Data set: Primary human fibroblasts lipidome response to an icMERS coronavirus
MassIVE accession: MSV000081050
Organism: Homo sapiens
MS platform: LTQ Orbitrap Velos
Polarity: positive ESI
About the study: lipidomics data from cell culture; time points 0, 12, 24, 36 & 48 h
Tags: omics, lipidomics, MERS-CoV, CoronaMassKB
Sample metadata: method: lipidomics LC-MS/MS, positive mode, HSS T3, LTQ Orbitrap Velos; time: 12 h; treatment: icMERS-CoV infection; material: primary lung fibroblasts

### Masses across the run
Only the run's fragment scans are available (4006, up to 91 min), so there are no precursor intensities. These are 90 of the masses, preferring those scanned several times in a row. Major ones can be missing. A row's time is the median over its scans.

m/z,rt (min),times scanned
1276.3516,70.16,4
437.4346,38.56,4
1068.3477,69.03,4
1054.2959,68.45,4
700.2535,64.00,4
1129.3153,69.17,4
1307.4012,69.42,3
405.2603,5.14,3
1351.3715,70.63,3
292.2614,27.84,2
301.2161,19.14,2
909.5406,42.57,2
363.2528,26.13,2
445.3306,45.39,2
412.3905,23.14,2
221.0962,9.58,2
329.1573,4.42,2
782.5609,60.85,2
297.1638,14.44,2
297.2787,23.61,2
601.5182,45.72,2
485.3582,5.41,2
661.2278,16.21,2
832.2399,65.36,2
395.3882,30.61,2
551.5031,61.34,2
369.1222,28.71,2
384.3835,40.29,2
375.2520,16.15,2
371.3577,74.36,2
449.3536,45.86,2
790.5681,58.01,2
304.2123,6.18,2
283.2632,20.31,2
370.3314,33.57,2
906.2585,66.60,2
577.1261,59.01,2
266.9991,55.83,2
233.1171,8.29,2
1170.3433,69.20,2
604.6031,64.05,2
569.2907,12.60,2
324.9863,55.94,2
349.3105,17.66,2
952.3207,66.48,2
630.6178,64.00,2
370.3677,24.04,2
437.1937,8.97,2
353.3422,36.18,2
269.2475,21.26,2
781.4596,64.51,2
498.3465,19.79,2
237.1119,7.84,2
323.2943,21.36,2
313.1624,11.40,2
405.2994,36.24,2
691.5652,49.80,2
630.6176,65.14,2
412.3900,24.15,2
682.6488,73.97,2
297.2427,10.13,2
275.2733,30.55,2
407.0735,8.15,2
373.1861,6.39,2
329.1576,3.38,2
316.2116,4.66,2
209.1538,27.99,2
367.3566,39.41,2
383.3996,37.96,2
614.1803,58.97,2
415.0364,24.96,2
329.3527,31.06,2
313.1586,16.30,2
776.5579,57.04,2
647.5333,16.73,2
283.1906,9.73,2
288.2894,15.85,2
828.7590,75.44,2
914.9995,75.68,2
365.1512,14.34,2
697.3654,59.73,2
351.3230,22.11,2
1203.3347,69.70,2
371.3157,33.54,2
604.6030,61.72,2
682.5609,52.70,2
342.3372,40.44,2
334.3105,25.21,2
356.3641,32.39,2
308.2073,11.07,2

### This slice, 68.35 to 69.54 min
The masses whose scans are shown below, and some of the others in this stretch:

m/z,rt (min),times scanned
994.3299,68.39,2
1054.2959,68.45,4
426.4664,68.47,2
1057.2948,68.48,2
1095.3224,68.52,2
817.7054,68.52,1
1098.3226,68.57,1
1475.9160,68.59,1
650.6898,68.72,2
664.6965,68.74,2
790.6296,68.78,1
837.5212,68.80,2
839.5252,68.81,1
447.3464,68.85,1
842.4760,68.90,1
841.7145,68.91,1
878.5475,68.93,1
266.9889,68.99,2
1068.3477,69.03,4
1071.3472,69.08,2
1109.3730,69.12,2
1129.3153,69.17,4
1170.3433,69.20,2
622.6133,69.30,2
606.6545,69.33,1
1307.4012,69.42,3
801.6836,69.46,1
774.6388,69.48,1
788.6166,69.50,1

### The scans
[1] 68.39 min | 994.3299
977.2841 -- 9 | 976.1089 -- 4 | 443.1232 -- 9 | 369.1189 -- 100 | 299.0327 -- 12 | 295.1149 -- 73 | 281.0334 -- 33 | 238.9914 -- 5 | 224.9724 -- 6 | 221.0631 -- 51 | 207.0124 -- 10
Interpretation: Likely siloxane background ion. A better scan would help confirm this.

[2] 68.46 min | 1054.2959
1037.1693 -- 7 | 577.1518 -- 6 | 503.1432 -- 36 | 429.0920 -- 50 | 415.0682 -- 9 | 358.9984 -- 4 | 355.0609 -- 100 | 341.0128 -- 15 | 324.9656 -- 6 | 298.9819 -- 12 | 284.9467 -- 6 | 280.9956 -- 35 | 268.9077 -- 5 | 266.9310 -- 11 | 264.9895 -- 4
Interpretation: Likely siloxane background ion. A better scan would help confirm this.

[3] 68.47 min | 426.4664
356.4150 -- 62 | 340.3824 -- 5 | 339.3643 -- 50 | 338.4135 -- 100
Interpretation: Composition C28H60NO+; not identified further. A better scan would help confirm this. Some main peaks are unassigned, so the spectrum may be mixed.

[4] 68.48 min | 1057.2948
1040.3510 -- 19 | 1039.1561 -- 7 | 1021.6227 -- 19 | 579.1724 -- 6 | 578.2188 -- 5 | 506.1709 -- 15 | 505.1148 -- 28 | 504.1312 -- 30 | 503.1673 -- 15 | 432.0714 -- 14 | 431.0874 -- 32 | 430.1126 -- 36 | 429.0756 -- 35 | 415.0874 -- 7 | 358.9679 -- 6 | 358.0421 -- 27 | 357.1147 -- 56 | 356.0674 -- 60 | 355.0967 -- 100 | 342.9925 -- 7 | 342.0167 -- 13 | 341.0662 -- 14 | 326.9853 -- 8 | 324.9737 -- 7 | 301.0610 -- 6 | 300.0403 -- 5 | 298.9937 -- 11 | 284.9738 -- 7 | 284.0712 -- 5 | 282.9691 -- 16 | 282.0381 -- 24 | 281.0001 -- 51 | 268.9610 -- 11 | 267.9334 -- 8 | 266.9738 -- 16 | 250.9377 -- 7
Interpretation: Likely siloxane background ion. A better scan would help confirm this.

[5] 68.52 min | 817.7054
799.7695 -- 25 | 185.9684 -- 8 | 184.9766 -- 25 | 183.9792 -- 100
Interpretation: Tentative composition C47H96N2O6P+. What was isolated is the M+2 isotope of that ion.

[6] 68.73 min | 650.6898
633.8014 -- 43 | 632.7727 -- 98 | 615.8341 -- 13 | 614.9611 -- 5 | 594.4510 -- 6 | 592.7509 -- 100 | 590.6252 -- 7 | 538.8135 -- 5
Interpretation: Likely inorganic or metal-containing ion.

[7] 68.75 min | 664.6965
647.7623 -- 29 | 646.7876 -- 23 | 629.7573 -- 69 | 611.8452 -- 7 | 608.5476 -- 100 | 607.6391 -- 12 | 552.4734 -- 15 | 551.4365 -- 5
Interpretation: Tentative composition C44H90NO2+. A better scan would help confirm this. Some main peaks are unassigned, so the spectrum may be mixed.

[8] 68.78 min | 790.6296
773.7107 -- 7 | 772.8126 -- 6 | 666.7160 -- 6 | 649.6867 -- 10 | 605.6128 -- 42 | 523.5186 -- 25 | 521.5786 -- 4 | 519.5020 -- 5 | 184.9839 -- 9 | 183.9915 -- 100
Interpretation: Tentative composition C44H89NO8P+. A better scan would help confirm this.
Annotated peaks:
- 184.9839 = C3H6O7P+
- 183.9915 = C7H5O4P+•

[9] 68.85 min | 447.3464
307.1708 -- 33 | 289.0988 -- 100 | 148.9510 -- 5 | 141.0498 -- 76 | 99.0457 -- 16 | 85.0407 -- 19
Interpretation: Tentative composition C28H47O4+. Some main peaks are unassigned, so the spectrum may be mixed.

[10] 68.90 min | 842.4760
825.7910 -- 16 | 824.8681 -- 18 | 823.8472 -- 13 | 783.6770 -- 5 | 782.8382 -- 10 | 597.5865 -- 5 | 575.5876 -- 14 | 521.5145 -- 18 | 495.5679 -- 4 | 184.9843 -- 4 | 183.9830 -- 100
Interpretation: Tentative composition C41H64N9O10+. A better scan would help confirm this.
Possible structures for C41H63N9O10 [M+H]+ (probability):
- NCCCC(CC(=O)NC1CCCCC1C(=O)NC(CC(=O)NC(CCC(=O)O)CC(=O)O)Cc1c[nH]c2ccccc12)NC(=O)CC(CO)NC(=O)C1CNCCC1N 11%
- none of these 89%

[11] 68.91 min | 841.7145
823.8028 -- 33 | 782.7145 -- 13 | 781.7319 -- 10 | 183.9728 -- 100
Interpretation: Composition C49H98N2O6P+; not identified further. A better scan would help confirm this. Some main peaks are unassigned, so the spectrum may be mixed.

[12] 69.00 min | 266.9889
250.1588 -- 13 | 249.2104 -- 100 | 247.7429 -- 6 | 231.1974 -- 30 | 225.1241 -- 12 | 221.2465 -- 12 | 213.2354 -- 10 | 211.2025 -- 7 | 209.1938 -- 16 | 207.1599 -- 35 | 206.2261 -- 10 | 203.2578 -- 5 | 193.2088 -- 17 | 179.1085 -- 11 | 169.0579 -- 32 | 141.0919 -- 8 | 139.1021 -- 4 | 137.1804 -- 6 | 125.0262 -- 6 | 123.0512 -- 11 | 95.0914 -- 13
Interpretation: Likely inorganic or metal-containing ion. A better scan would help confirm this.

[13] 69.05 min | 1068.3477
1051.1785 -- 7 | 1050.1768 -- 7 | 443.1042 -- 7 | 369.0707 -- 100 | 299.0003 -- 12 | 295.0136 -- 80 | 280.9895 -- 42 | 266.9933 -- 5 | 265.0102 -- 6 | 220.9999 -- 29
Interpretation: Likely siloxane background ion. A better scan would help confirm this.

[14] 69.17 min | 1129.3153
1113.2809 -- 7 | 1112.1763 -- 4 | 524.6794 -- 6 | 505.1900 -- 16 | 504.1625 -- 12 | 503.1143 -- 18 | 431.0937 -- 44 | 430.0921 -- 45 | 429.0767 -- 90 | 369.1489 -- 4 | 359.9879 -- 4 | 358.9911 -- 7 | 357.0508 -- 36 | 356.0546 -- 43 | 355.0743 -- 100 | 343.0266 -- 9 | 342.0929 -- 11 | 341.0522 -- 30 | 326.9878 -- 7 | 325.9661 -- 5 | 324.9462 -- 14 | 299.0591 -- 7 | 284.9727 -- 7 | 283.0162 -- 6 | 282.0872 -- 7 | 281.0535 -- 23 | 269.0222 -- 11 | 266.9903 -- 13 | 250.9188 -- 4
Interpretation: Likely siloxane background ion. A better scan would help confirm this.

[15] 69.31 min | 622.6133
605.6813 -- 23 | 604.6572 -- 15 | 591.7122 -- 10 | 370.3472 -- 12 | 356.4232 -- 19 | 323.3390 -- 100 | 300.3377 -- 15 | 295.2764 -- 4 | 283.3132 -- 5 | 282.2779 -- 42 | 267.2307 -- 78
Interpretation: Tentative composition C40H80NO3+.

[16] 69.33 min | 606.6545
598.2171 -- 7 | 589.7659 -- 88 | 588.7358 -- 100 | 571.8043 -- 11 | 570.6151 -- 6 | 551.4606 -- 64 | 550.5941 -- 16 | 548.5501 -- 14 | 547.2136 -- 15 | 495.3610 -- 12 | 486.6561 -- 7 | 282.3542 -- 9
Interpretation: Likely inorganic or metal-containing ion.

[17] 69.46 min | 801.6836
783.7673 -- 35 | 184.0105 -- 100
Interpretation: Tentative composition C46H94N2O6P+.

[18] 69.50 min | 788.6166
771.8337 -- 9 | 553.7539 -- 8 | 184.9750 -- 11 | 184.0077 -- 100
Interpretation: Tentative composition C44H87NO8P+.

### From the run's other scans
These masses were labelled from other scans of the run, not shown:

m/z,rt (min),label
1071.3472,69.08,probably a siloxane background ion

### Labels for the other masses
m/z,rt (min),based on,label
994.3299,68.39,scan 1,probably a siloxane background ion
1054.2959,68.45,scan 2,probably a siloxane background ion
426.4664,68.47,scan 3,probably C28H60NO+ (the spectrum may be mixed)
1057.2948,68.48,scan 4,probably a siloxane background ion
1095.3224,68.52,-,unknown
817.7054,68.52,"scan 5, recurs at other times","perhaps an isotope peak of C47H96N2O6P+ (perhaps background, or a peak's tail)"
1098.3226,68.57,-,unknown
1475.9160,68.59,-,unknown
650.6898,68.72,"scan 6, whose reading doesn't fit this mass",unknown
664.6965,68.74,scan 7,tentatively C44H90NO2+ (the spectrum may be mixed)
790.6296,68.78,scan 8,tentatively C44H89NO8P+
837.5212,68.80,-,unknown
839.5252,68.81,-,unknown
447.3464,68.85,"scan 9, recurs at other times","tentatively C28H47O4+ (the spectrum may be mixed) (perhaps background, or a peak's tail)"
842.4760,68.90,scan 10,tentatively C41H64N9O10+
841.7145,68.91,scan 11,probably C49H98N2O6P+ (the spectrum may be mixed)
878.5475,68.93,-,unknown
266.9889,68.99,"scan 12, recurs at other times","probably an inorganic or metal-containing ion (perhaps background, or a peak's tail)"
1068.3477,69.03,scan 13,probably a siloxane background ion
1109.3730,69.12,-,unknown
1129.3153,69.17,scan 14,probably a siloxane background ion
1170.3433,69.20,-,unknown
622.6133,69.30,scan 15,tentatively C40H80NO3+
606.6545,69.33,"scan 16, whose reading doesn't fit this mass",unknown
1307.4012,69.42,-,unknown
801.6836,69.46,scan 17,tentatively C46H94N2O6P+
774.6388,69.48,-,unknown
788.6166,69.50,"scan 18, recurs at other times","tentatively C44H87NO8P+ (perhaps background, or a peak's tail)"